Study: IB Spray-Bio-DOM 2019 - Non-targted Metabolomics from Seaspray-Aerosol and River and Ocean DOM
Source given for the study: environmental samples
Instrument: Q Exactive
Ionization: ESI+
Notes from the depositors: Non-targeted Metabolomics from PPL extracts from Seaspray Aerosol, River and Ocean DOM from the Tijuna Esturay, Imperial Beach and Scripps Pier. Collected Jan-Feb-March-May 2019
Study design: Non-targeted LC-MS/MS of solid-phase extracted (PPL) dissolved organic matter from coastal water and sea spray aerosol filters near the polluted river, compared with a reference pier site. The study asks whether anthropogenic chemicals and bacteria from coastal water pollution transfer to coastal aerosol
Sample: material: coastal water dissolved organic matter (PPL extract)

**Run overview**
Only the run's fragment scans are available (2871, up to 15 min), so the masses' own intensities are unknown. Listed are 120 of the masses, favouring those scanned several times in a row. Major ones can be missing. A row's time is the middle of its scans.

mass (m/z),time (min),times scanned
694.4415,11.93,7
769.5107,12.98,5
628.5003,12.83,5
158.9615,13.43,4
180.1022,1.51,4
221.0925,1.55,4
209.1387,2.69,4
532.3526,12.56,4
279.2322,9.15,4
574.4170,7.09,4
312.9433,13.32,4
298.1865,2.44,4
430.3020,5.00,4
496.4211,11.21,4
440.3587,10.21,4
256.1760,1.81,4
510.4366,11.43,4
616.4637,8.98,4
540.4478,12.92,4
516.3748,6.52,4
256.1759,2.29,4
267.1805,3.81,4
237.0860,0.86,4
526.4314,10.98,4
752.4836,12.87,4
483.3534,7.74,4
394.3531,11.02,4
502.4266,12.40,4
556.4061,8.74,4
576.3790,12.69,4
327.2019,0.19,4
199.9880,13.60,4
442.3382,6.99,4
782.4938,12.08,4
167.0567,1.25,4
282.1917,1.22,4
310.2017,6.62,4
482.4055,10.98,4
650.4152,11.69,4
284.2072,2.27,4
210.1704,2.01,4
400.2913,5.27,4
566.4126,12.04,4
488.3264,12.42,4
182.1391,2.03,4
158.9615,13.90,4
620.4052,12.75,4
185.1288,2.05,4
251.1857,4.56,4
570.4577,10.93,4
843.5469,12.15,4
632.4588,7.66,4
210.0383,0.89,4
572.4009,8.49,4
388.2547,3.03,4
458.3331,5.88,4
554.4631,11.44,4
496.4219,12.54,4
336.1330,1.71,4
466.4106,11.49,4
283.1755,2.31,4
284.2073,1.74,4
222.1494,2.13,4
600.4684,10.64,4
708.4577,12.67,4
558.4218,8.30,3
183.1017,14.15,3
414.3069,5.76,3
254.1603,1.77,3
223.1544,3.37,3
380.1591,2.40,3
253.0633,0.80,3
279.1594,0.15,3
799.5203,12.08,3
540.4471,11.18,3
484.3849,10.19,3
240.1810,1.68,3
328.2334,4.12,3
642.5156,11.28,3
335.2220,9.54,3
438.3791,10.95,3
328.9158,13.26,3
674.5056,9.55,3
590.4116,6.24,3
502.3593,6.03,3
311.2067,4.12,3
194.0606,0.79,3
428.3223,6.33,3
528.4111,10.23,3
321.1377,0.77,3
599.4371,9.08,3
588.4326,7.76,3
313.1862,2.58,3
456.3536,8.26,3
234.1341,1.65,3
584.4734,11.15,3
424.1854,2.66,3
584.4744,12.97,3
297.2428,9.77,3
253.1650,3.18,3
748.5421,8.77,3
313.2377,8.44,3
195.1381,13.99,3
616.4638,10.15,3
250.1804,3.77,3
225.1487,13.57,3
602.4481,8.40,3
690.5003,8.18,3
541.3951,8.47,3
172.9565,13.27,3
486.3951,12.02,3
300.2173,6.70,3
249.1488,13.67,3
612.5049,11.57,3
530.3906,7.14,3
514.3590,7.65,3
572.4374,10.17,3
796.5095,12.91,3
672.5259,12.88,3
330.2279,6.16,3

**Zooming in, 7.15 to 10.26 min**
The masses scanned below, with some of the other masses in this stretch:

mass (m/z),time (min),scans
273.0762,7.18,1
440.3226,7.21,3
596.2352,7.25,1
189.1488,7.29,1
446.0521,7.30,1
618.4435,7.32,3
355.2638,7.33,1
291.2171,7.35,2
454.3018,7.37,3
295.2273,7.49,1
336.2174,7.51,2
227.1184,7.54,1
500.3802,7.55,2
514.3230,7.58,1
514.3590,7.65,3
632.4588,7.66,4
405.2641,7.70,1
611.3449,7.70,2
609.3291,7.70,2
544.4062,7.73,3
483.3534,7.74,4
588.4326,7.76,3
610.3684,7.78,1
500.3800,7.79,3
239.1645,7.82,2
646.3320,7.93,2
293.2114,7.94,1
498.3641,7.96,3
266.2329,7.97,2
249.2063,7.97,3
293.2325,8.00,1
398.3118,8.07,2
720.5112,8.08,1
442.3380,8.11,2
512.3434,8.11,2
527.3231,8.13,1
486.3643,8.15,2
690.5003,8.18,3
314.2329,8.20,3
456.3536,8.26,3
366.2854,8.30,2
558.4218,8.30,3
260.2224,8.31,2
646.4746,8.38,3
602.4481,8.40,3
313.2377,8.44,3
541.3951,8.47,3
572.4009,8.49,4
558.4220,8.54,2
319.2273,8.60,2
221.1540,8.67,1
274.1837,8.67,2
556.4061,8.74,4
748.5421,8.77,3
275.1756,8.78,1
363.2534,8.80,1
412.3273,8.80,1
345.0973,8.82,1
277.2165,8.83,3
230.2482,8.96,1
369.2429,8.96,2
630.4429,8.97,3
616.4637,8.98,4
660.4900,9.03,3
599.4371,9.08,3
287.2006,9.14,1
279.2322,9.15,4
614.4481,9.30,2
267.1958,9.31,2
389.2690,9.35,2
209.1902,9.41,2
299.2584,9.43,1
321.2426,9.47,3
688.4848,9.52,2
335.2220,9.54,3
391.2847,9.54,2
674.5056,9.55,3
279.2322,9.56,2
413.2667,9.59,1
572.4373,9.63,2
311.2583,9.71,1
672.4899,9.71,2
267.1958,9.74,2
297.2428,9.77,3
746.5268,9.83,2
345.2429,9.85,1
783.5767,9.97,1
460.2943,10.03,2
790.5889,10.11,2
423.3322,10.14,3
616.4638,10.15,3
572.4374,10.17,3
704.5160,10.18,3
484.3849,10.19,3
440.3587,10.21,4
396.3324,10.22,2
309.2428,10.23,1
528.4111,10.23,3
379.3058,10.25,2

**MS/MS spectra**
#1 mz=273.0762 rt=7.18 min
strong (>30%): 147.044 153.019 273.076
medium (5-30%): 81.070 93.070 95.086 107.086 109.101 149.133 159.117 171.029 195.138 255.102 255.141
Ion C15H13O5+, likely [M+H]+ of C15H12O5; structure open.
Peaks: 93.070 C7H9+ | 147.044 C9H7O2+ | 153.019 C7H5O4+ | 171.029 C7H7O5+ | 273.076 C15H13O5+ (precursor)
Possible structures for C15H12O5 [M+H]+ (probability): Naringenin chalcone, O=C(C=Cc1ccc(O)cc1)c1c(O)cc(O)cc1O, p=0.10 | naringenin, O=C1CC(c2ccc(O)cc2)Oc2cc(O)cc(O)c21, p=0.05 | other, p=0.85

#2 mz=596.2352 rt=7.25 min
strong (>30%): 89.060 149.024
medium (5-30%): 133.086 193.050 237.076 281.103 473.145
Ion C28H38NO13+, likely [M+NH4]+ of C28H34O13; structure open.
Peaks: 89.060 C4H9O2+ | 149.024 C8H5O3+ | 193.050 C10H9O4+ | 237.076 C12H13O5+ | 281.103 C14H17O6+
Possible structures for C28H34O13 [M+NH4]+ (probability): O=C(OCCOCCO)c1ccccc1C(=O)OCCOCCOC(=O)c1ccccc1C(=O)OCCOCCO, p=0.27 | other, p=0.73

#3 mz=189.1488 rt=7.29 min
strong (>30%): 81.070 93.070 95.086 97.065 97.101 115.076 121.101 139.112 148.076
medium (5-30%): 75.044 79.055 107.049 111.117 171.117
Ion C10H21O3+, likely [M+H]+ of C10H20O3; structure open.
Peaks: 75.044 C3H7O2+ | 79.055 C6H7+ | 81.070 C6H9+ | 93.070 C7H9+ | 95.086 C7H11+ | 97.065 C6H9O+ | 97.101 C7H13+ (loss of C3H8O3) | 111.117 C8H15+ (loss of C2H6O3) | 115.076 C6H11O2+ (loss of C4H10O) | 121.101 C9H13+ | 139.112 C9H15O+

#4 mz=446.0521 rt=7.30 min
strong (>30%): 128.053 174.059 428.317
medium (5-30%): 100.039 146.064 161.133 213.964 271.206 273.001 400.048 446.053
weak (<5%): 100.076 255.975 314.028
Best ion formula, uncertain: C18H20Cl2N3O4S+. What was isolated is the M+2 isotope of that ion.

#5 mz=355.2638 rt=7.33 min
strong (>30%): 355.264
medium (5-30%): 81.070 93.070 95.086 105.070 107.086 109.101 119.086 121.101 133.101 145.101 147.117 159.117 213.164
Ion formula C24H35O2+; adduct and structure open. Likely class: Steroids and steroid derivatives.
Peaks: 81.070 C6H9+ | 93.070 C7H9+ | 95.086 C7H11+ | 105.070 C8H9+ | 107.086 C8H11+ | 109.101 C8H13+ | 119.086 C9H11+ | 121.101 C9H13+ | 145.101 C11H13+ | 147.117 C11H15+ | 159.117 C12H15+ | 213.164 C16H21+ | 355.264 C24H35O2+ (precursor)

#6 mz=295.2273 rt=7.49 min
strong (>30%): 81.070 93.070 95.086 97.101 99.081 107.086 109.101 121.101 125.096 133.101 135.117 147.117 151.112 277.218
Ion formula C18H31O3+; adduct and structure open.
Peaks: 81.070 C6H9+ | 93.070 C7H9+ | 95.086 C7H11+ | 97.101 C7H13+ | 99.081 C6H11O+ | 107.086 C8H11+ | 109.101 C8H13+ | 121.101 C9H13+ | 125.096 C8H13O+ | 135.117 C10H15+ | 147.117 C11H15+ | 151.112 C10H15O+

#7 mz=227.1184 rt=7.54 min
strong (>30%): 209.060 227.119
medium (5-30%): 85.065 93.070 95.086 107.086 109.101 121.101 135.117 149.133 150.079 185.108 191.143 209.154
Mass differences fit C2H2O to 185.108. By mass alone: 149.133 C11H17+, 135.117 C10H15+, 121.101 C9H13+, 109.101 C8H13+, 107.086 C8H11+, 95.086 C7H11+, 93.070 C7H9+, 85.065 C5H9O+.

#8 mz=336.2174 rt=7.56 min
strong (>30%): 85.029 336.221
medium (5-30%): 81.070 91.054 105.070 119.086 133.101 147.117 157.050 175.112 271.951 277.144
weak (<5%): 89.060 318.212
Formula candidates: C19H30NO4+ 0.77. Under C19H30NO4+: fragments: 277.144 C16H21O4+, 175.112 C12H15O+, 157.050 C7H9O4+, 147.117 C11H15+, 119.086 C9H11+, 105.070 C8H9+, 91.054 C7H7+, 85.029 C4H5O2+, 81.070 C6H9+. Mass differences fit C3H9N to 277.144.

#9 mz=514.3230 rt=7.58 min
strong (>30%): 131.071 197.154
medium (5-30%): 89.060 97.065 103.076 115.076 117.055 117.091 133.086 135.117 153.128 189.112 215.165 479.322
Best ion formula, uncertain: C23H48NO11+.
Peaks: 89.060 C4H9O2+ | 97.065 C6H9O+ | 103.076 C5H11O2+ | 115.076 C6H11O2+ | 117.055 C5H9O3+ | 117.091 C6H13O2+ | 131.071 C6H11O3+ | 135.117 C10H15+ | 153.128 C10H17O+ | 189.112 C9H17O4+ | 197.154 C12H21O2+ | 215.165 C12H23O3+

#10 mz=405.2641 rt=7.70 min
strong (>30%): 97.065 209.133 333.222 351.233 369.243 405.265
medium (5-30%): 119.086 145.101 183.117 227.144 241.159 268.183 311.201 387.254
Tentatively 7alpha,12alpha-dihydroxy-3-oxochol-4-en-24-oate, CC(CCC(=O)O)C1CCC2C3C(O)CC4=CC(=O)CCC4(C)C3CC(O)C12C or a related isomer (C24H36O5, [M+H]+). Likely class: Steroids and steroid derivatives.
Peaks: 97.065 C6H9O+ | 119.086 C9H11+ | 145.101 C11H13+ | 183.117 C14H15+ | 209.133 C16H17+ | 227.144 C16H19O+ | 241.159 C17H21O+ | 268.183 C19H24O+• | 311.201 C21H27O2+ | 333.222 C24H29O+ | 351.233 C24H31O2+ (loss of 3 H2O) | 369.243 C24H33O3+ (loss of 2 H2O) | 387.254 C24H35O4+ (loss of H2O) | 405.265 C24H37O5+ (precursor)
Possible structures for C24H36O5 [M+H]+ (probability): 7alpha,12alpha-dihydroxy-3-oxochol-4-en-24-oate, CC(CCC(=O)O)C1CCC2C3C(O)CC4=CC(=O)CCC4(C)C3CC(O)C12C, p=0.36 | 3alpha,12alpha-Dihydroxy-6-oxo-5beta-chol-7-en-24-oic Acid, CC(CCC(=O)O)C1CCC2C3=CC(=O)C4CC(O)CCC4(C)C3CC(O)C21C, p=0.12 | other, p=0.52

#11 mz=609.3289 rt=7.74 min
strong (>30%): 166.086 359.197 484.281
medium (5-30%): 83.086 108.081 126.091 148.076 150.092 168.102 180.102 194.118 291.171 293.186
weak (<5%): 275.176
Ion C33H45N4O7+, likely [M+H]+ of C33H44N4O7; structure open. Likely class: Tetrapyrroles and derivatives. A better scan would help confirm this.
Peaks: 83.086 C6H11+ | 108.081 C7H10N+ | 126.091 C7H12NO+ | 148.076 C9H10NO+ | 150.092 C9H12NO+ | 166.086 C9H12NO2+ | 168.102 C9H14NO2+ | 180.102 C10H14NO2+ | 194.118 C11H16NO2+ | 291.171 C16H23N2O3+ | 293.186 C16H25N2O3+ | 359.197 C20H27N2O4+ | 484.281 C27H38N3O5+

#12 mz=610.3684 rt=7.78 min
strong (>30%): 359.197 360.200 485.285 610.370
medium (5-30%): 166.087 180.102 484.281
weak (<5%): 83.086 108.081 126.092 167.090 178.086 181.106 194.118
Best ion formula, uncertain: C34H49N4O6+. What was isolated is the M+1 isotope of that ion.

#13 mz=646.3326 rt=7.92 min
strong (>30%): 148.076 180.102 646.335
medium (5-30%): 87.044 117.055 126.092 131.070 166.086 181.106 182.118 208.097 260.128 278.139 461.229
By mass alone: 166.086 C9H12NO2+, 131.070 C6H11O3+, 126.092 C7H12NO+, 117.055 C5H9O3+, 87.044 C4H7O2+.

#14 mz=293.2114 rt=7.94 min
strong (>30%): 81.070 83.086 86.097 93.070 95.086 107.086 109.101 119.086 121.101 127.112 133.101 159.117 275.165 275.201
Mass differences fit H2O to 275.201. By mass alone: 159.117 C12H15+, 127.112 C8H15O+, 121.101 C9H13+, 119.086 C9H11+, 109.101 C8H13+, 107.086 C8H11+, 95.086 C7H11+, 93.070 C7H9+, 86.097 C5H12N+, 83.086 C6H11+, 81.070 C6H9+.

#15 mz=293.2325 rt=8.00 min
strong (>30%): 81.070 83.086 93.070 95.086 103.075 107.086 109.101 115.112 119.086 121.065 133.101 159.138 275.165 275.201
Best ion formula, uncertain: C15H33O5+.
Peaks: 81.070 C6H9+ | 83.086 C6H11+ | 93.070 C7H9+ | 95.086 C7H11+ | 103.075 C5H11O2+ | 107.086 C8H11+ | 109.101 C8H13+ | 115.112 C7H15O+ | 119.086 C9H11+ | 121.065 C8H9O+ | 159.138 C9H19O2+

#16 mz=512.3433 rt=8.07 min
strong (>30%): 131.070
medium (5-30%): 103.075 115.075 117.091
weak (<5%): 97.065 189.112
Best ion formula, uncertain: C24H50NO10+.
Peaks: 103.075 C5H11O2+ | 115.075 C6H11O2+ | 117.091 C6H13O2+ | 131.070 C6H11O3+ | 189.112 C9H17O4+

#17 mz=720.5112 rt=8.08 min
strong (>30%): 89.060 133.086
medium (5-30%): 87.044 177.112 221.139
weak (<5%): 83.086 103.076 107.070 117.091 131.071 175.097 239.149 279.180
By mass alone: 89.060 C4H9O2+, 87.044 C4H7O2+.

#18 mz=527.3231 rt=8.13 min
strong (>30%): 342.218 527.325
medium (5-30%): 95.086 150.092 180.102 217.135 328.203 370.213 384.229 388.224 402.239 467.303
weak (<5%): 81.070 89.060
Formula candidates: C29H43N4O5+ 0.32. By mass alone: 150.092 C9H12NO+, 95.086 C7H11+.

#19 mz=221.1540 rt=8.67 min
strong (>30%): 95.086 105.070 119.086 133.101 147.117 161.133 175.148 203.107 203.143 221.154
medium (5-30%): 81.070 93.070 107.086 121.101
Ion formula C14H21O2+; adduct and structure open.
Peaks: 81.070 C6H9+ | 93.070 C7H9+ | 95.086 C7H11+ | 105.070 C8H9+ | 107.086 C8H11+ | 119.086 C9H11+ | 121.101 C9H13+ | 147.117 C11H15+ (loss of C3H6O2) | 161.133 C12H17+ (loss of C2H4O2) | 175.148 C13H19+ (loss of CH2O2) | 203.143 C14H19O+ (loss of H2O) | 221.154 C14H21O2+ (precursor)

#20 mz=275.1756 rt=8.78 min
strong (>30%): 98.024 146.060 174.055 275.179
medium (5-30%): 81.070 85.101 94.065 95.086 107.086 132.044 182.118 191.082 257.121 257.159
Formula candidates: C16H23N2O2+ 0.59. The first would be C16H22N2O2 as [M+H]+. Under C16H23N2O2+: fragments: 191.082 C10H11N2O2+, 182.118 C10H16NO2+, 174.055 C10H8NO2+, 146.060 C9H8NO+, 132.044 C8H6NO+, 107.086 C8H11+, 98.024 C4H4NO2+, 95.086 C7H11+, 94.065 C6H8N+, 85.101 C6H13+, 81.070 C6H9+.

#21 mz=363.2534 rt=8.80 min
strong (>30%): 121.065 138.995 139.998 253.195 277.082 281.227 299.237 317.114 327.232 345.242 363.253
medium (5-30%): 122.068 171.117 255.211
Ion C22H35O4+, likely [M+H]+ of C22H34O4; structure open.
Peaks: 121.065 C8H9O+ | 171.117 C13H15+ | 253.195 C19H25+ | 255.211 C19H27+ | 281.227 C21H29+ | 299.237 C21H31O+ (loss of CH2O2 + H2O) | 327.232 C22H31O2+ (loss of 2 H2O) | 345.242 C22H33O3+ (loss of H2O) | 363.253 C22H35O4+ (precursor)

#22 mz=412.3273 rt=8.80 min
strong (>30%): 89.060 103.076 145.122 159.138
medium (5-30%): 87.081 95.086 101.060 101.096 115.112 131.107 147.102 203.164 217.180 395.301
Ion C20H46NO7+, likely [M+NH4]+ of C20H42O7; structure open. Likely class: Organooxygen compounds.
Peaks: 87.081 C5H11O+ | 89.060 C4H9O2+ | 95.086 C7H11+ | 101.060 C5H9O2+ | 101.096 C6H13O+ | 103.076 C5H11O2+ | 115.112 C7H15O+ | 131.107 C7H15O2+ | 145.122 C8H17O2+ | 147.102 C7H15O3+ | 159.138 C9H19O2+ | 203.164 C11H23O3+ | 217.180 C12H25O3+ | 395.301 C20H43O7+ (loss of NH3)

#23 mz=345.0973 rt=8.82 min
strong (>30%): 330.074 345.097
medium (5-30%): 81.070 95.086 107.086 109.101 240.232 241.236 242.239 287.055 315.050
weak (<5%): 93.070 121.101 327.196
Likely Pachypodol, COc1cc(O)c2c(=O)c(OC)c(-c3ccc(O)c(OC)c3)oc2c1 or a close isomer (C18H16O7, [M+H]+).
Peaks: 81.070 C6H9+ | 93.070 C7H9+ | 95.086 C7H11+ | 107.086 C8H11+ | 287.055 C15H11O6+ (loss of C3H6O) | 315.050 C16H11O7+ (loss of C2H6) | 330.074 C17H14O7+• | 345.097 C18H17O7+ (precursor)
Possible structures for C18H16O7 [M+H]+ (probability): Pachypodol, COc1cc(O)c2c(=O)c(OC)c(-c3ccc(O)c(OC)c3)oc2c1, p=0.44 | Ayanin, COc1cc(O)c2c(=O)c(OC)c(-c3ccc(OC)c(O)c3)oc2c1, p=0.07 | 8-Hydroxy Kaempferol-3,8,4'-O-methylether, COc1ccc(-c2oc3c(OC)c(O)cc(O)c3c(=O)c2OC)cc1, p=0.05 | other, p=0.44

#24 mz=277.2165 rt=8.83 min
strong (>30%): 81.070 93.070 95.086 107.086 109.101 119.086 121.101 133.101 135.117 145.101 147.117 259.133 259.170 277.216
Ion formula C18H29O2+; adduct and structure open. A better scan would help confirm this.
Peaks: 81.070 C6H9+ | 93.070 C7H9+ | 95.086 C7H11+ | 107.086 C8H11+ | 109.101 C8H13+ | 119.086 C9H11+ | 121.101 C9H13+ | 135.117 C10H15+ | 145.101 C11H13+ | 147.117 C11H15+ | 277.216 C18H29O2+ (precursor)

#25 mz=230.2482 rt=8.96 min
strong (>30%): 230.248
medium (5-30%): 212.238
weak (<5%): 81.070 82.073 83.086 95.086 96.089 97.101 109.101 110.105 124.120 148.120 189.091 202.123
Ion C14H32NO+, likely [M+H]+ of C14H31NO; structure open. A better scan would help confirm this.
Peaks: 81.070 C6H9+ | 83.086 C6H11+ | 95.086 C7H11+ | 97.101 C7H13+ | 109.101 C8H13+ | 212.238 C14H30N+ (loss of H2O) | 230.248 C14H32NO+ (precursor)

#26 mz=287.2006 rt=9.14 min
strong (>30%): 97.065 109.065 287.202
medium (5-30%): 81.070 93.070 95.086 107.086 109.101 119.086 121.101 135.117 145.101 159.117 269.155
Ion C19H27O2+, likely [M+H]+ of C19H26O2; structure open. Likely class: Steroids and steroid derivatives.
Peaks: 81.070 C6H9+ | 93.070 C7H9+ | 95.086 C7H11+ | 97.065 C6H9O+ | 107.086 C8H11+ | 109.065 C7H9O+ | 109.101 C8H13+ | 119.086 C9H11+ | 121.101 C9H13+ | 135.117 C10H15+ | 145.101 C11H13+ | 159.117 C12H15+ | 287.202 C19H27O2+ (precursor)
Possible structures for C19H26O2 [M+H]+ (probability): CC12CCC3C(CCC4=CC(=O)CCC43C)C1=CCC2O, p=0.29 | CC1CC2=CC(=O)CCC2C2CCC3(C)C(=O)CCC3C12, p=0.06 | CCC12CCC3C4CCC(=O)C=C4CCC3C1CCC2=O, p=0.03 | other, p=0.62

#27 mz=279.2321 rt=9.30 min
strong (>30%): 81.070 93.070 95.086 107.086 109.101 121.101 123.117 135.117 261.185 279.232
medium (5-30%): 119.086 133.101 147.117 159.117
Probably FA 18:3, C18H30O2, as [M+H]+.
Peaks: 81.070 C6H9+ | 93.070 C7H9+ | 95.086 C7H11+ | 107.086 C8H11+ | 109.101 C8H13+ | 119.086 C9H11+ | 121.101 C9H13+ | 123.117 C9H15+ | 135.117 C10H15+ | 147.117 C11H15+ | 279.232 C18H31O2+ (precursor)

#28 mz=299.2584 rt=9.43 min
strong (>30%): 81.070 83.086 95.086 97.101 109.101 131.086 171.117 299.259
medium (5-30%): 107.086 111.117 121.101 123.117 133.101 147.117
Ion C18H35O3+, likely [M+H]+ of C18H34O3; structure open.
Peaks: 81.070 C6H9+ | 83.086 C6H11+ | 95.086 C7H11+ | 97.101 C7H13+ | 107.086 C8H11+ | 109.101 C8H13+ | 111.117 C8H15+ | 121.101 C9H13+ | 123.117 C9H15+ | 131.086 C10H11+ | 147.117 C11H15+ | 299.259 C18H35O3+ (precursor)
Possible structures for C18H34O3 [M+H]+ (probability): FA 18:1+1O, CCCCCCCCC1OC1CCCCCCCC(=O)O, p=0.15 | 10-Oxooctadecanoic acid, CCCCCCCCC(=O)CCCCCCCCC(=O)O, p=0.05 | 12-Oxooctadecanoic acid, CCCCCCC(=O)CCCCCCCCCCC(=O)O, p=0.04 | other, p=0.76

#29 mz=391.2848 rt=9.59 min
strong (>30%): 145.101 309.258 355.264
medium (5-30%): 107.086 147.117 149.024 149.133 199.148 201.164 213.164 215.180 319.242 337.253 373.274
C24H38O4, seen as [M+H]+. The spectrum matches 12-Ketolithocholic acid, CC(CCC(=O)O)C1CCC2C3CCC4CC(O)CCC4(C)C3CC(=O)C12C (MSI level 2). (Lipids and lipid-like molecules > Steroids and steroid derivatives).
Peaks: 107.086 C8H11+ | 145.101 C11H13+ | 147.117 C11H15+ | 149.133 C11H17+ | 199.148 C15H19+ | 201.164 C15H21+ | 213.164 C16H21+ | 215.180 C16H23+ | 309.258 C23H33+ | 319.242 C24H31+ | 337.253 C24H33O+ (loss of 3 H2O) | 355.264 C24H35O2+ (loss of 2 H2O) | 373.274 C24H37O3+ (loss of H2O)

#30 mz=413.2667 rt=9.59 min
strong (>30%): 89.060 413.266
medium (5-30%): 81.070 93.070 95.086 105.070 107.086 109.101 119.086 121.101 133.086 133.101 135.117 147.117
Comes out with scan 29, and together they fit one molecule, C24H38O4, as [M+H]+ there and [M+Na]+ here. The ion is then C24H38NaO4+.
Peaks: 81.070 C6H9+ | 93.070 C7H9+ | 95.086 C7H11+ | 105.070 C8H9+ | 107.086 C8H11+ | 109.101 C8H13+ | 119.086 C9H11+ | 121.101 C9H13+ | 135.117 C10H15+ | 147.117 C11H15+ | 413.266 C24H38NaO4+ (precursor)

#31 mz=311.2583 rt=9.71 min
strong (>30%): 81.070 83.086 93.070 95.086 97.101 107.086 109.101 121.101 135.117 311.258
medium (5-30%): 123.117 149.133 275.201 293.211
Ion formula C19H35O3+; adduct and structure open.
Peaks: 81.070 C6H9+ | 83.086 C6H11+ | 93.070 C7H9+ | 95.086 C7H11+ | 97.101 C7H13+ | 107.086 C8H11+ | 109.101 C8H13+ | 121.101 C9H13+ | 123.117 C9H15+ | 135.117 C10H15+ | 149.133 C11H17+ | 311.258 C19H35O3+ (precursor)

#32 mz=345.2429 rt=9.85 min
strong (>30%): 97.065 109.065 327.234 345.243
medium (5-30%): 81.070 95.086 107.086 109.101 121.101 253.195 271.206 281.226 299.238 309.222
[M+H]+ of C22H32O3; best candidate, uncertain: 3-oxo-23,24-bisnor-4-cholenoate, CC(C(=O)O)C1CCC2C3CCC4=CC(=O)CCC4(C)C3CCC12C. Likely class: Steroids and steroid derivatives.
Peaks: 81.070 C6H9+ | 95.086 C7H11+ | 97.065 C6H9O+ | 107.086 C8H11+ | 109.065 C7H9O+ | 109.101 C8H13+ | 121.101 C9H13+ | 253.195 C19H25+ (loss of C3H8O3) | 271.206 C19H27O+ (loss of C3H6O2) | 281.226 C21H29+ (loss of CH2O2 + H2O) | 299.238 C21H31O+ (loss of CH2O2) | 309.222 C22H29O+ (loss of 2 H2O) | 345.243 C22H33O3+ (precursor)
Possible structures for C22H32O3 [M+H]+ (probability): 3-oxo-23,24-bisnor-4-cholenoate, CC(C(=O)O)C1CCC2C3CCC4=CC(=O)CCC4(C)C3CCC12C, p=0.55 | CC(O)(C=O)C1CCC2C3CCC4=CC(=O)CCC4(C)C3CCC21C, p=0.06 | Testosterone propionate, CCC(=O)OC1CCC2C3CC=C4CC(=O)CCC4(C)C3CCC12C, p=0.04 | other, p=0.35

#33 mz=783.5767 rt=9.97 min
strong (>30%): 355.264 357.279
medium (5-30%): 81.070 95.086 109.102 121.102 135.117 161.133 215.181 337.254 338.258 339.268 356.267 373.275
Tentatively CC(CCC(=O)O)C1CCC2C3C(O)CC4CC(OC(=O)CCC(C)C5CCC6C7C(O)CC8CC(O)CCC8(C)C7CC(O)C56C)CCC4(C)C3CCC12C or a related isomer (C48H78O8, [M+H]+).
Peaks: 81.070 C6H9+ | 95.086 C7H11+ | 109.102 C8H13+ | 121.102 C9H13+ | 135.117 C10H15+ | 161.133 C12H17+ | 337.254 C24H33O+ | 339.268 C24H35O+ | 355.264 C24H35O2+ | 357.279 C24H37O2+ | 373.275 C24H37O3+
Possible structures for C48H78O8 [M+H]+ (probability): CC(CCC(=O)O)C1CCC2C3C(O)CC4CC(OC(=O)CCC(C)C5CCC6C7C(O)CC8CC(O)CCC8(C)C7CC(O)C56C)CCC4(C)C3CCC12C, p=0.38 | CC(CCC(=O)OC1CCC2(C)C(C1)CC(O)C1C2CC(O)C2(C)C(C(C)CCC(=O)O)CCC12)C1CCC2C3CCC4CC(O)CCC4(C)C3CC(O)C12C, p=0.10 | CC(CCC(=O)OC1CCC2(C)C(C1)CC(O)C1C2CC(O)C2(C)C(C(C)CCC(=O)O)CCC12)C1CCC2C3C(O)CC4CC(O)CCC4(C)C3CCC12C, p=0.07 | other, p=0.45

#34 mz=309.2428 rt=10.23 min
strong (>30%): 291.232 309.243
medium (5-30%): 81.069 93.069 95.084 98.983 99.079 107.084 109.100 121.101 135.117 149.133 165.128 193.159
Ion C19H33O3+, likely [M+H]+ of C19H32O3; structure open.
Peaks: 121.101 C9H13+ | 135.117 C10H15+ | 149.133 C11H17+ | 165.128 C11H17O+ | 193.159 C13H21O+ | 291.232 C19H31O2+ (loss of H2O) | 309.243 C19H33O3+ (precursor)

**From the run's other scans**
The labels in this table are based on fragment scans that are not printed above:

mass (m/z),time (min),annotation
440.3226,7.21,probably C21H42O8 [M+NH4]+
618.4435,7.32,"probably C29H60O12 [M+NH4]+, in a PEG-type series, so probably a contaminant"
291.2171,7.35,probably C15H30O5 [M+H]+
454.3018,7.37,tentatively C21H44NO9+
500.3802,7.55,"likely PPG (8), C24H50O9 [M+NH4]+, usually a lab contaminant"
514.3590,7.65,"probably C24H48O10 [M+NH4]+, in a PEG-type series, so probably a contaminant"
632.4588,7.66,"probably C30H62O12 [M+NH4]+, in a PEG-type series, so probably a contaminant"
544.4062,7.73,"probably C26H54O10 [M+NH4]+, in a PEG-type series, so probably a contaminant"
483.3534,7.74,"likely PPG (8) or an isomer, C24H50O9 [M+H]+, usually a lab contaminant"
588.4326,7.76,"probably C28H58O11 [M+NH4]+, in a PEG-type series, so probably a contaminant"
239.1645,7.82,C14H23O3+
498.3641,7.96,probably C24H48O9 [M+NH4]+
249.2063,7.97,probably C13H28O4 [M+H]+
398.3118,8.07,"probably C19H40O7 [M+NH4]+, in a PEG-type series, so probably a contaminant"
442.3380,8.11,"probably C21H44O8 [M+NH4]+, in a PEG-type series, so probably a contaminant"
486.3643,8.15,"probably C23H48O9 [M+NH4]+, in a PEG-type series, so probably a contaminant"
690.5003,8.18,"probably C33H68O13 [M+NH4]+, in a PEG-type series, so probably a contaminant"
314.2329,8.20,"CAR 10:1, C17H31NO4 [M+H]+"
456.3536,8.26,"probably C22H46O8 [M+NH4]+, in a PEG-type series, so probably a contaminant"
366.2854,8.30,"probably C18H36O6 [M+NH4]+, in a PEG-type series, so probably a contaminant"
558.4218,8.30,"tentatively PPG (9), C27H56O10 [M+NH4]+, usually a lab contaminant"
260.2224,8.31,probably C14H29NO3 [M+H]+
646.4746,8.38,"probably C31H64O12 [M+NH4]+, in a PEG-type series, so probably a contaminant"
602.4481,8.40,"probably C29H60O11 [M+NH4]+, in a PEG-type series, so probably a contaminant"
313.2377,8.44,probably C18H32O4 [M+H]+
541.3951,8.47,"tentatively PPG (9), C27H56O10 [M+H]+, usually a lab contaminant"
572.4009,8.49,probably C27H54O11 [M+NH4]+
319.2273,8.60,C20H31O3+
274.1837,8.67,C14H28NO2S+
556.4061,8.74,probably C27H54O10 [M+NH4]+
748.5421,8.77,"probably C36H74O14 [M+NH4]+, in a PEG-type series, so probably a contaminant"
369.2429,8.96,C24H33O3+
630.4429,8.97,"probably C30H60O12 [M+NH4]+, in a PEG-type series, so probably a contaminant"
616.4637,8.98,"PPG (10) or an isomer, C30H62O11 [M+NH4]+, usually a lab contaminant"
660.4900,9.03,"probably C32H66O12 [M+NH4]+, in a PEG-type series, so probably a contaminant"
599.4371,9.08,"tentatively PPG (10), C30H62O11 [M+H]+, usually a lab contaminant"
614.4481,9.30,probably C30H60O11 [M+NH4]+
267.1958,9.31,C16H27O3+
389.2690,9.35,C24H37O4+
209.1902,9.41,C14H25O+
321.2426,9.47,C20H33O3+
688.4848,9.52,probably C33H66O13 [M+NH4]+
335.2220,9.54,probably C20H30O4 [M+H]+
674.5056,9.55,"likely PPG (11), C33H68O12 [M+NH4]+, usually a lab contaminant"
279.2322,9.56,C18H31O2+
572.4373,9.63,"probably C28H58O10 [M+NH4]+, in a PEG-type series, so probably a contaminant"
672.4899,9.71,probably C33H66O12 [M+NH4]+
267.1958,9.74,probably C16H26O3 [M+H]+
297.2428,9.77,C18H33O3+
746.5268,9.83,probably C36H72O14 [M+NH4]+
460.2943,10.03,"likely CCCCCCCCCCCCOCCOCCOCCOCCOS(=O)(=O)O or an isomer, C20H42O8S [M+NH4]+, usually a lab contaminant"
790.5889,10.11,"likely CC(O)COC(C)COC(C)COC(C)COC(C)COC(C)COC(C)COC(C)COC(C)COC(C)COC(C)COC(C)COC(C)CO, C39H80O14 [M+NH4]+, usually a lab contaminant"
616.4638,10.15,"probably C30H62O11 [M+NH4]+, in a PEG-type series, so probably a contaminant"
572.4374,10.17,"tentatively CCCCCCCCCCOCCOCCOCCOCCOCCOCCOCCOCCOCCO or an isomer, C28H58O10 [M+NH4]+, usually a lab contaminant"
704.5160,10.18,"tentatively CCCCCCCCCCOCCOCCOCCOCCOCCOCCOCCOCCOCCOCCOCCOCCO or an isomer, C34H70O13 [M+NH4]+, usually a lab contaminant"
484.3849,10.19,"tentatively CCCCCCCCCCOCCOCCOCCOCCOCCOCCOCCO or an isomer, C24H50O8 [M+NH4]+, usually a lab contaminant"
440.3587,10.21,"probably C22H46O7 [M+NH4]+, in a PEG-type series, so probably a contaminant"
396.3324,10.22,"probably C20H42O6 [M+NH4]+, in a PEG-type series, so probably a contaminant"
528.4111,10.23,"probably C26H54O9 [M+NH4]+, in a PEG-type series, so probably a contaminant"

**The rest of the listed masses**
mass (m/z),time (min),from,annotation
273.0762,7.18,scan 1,probably C15H12O5 [M+H]+
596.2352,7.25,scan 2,probably C28H34O13 [M+NH4]+
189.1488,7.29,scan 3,probably C10H20O3 [M+H]+
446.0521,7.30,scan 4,perhaps an isotope peak of C18H20Cl2N3O4S+
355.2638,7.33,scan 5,C24H35O2+
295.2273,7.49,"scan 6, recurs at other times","C18H31O3+ (perhaps background, or a peak's tail)"
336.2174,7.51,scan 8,unlabelled
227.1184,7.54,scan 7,unlabelled
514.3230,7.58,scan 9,tentatively C23H48NO11+
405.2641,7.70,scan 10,"tentatively 7alpha,12alpha-dihydroxy-3-oxochol-4-en-24-oate or an isomer, C24H36O5 [M+H]+"
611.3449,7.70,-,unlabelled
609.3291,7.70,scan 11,probably C33H44N4O7 [M+H]+
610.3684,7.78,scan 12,perhaps an isotope peak of C34H49N4O6+
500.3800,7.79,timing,"probably [M+NH4]+ of the molecule that gives 483.3534 (likely PPG (8) or an isomer), usually a lab contaminant"
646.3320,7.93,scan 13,unlabelled
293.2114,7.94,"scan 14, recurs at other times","unlabelled (perhaps background, or a peak's tail)"
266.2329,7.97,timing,probably [M+NH4]+ of the molecule that gives 249.2063 (C13H28O4)
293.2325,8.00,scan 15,tentatively C15H33O5+
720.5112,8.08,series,"likely an ethoxylated polymer, in a series 44.026 Da apart in neutral mass"
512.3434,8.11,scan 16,tentatively C24H50NO10+
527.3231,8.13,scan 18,unlabelled
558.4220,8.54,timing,"probably [M+NH4]+ of the molecule that gives 541.3951 (tentatively PPG (9)), usually a lab contaminant"
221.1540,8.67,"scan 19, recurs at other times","C14H21O2+ (perhaps background, or a peak's tail)"
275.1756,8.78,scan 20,unlabelled
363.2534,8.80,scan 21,probably C22H34O4 [M+H]+
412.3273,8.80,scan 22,"probably C20H42O7 [M+NH4]+, in a PEG-type series, so probably a contaminant"
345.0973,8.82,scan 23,"likely Pachypodol or an isomer, C18H16O7 [M+H]+"
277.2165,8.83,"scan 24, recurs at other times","probably C18H29O2+ (perhaps background, or a peak's tail)"
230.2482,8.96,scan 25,probably C14H31NO [M+H]+
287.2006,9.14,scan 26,probably C19H26O2 [M+H]+
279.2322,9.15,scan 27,"likely FA 18:3, C18H30O2 [M+H]+"
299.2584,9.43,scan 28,probably C18H34O3 [M+H]+
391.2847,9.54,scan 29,"putatively 12-Ketolithocholic acid, C24H38O4 [M+H]+"
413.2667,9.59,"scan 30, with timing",probably [M+Na]+ of the molecule that gives 391.2847 (putatively 12-Ketolithocholic acid)
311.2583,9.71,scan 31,C19H35O3+
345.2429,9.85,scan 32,"tentatively 3-oxo-23,24-bisnor-4-cholenoate, C22H32O3 [M+H]+"
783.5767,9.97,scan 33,"tentatively CC(CCC(=O)O)C1CCC2C3C(O)CC4CC(OC(=O)CCC(C)C5CCC6C7C(O)CC8CC(O)CCC8(C)C7CC(O)C56C)CCC4(C)C3CCC12C or an isomer, C48H78O8 [M+H]+"
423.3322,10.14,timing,"probably [M+H]+ of the molecule that gives 440.3587 (C22H46O7), in a PEG-type series, so probably a contaminant"
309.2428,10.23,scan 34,probably C19H32O3 [M+H]+
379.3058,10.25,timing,"probably [M+H]+ of the molecule that gives 396.3324 (C20H42O6), in a PEG-type series, so probably a contaminant"

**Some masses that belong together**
- At 7.74 min, 2 masses probably come from one molecule, likely PPG (8) or an isomer (C24H50O9), usually a lab contaminant: 483.3534 [M+H]+ and 500.3800 [M+NH4]+.
- At 7.97 min, 2 masses probably come from one molecule, C13H28O4: 249.2063 [M+H]+ and 266.2329 [M+NH4]+.
- At 8.47 min, 2 masses probably come from one molecule, tentatively PPG (9) (C27H56O10), usually a lab contaminant: 541.3951 [M+H]+ and 558.4220 [M+NH4]+.
- At 9.54 min, 2 masses probably come from one molecule, putatively 12-Ketolithocholic acid (C24H38O4): 391.2847 [M+H]+ and 413.2667 [M+Na]+.
- At 10.21 min, 2 masses probably come from one molecule, C22H46O7, in a PEG-type series, so probably a contaminant: 440.3587 [M+NH4]+ and 423.3322 [M+H]+.
- At 10.22 min, 2 masses probably come from one molecule, C20H42O6, in a PEG-type series, so probably a contaminant: 396.3324 [M+NH4]+ and 379.3058 [M+H]+.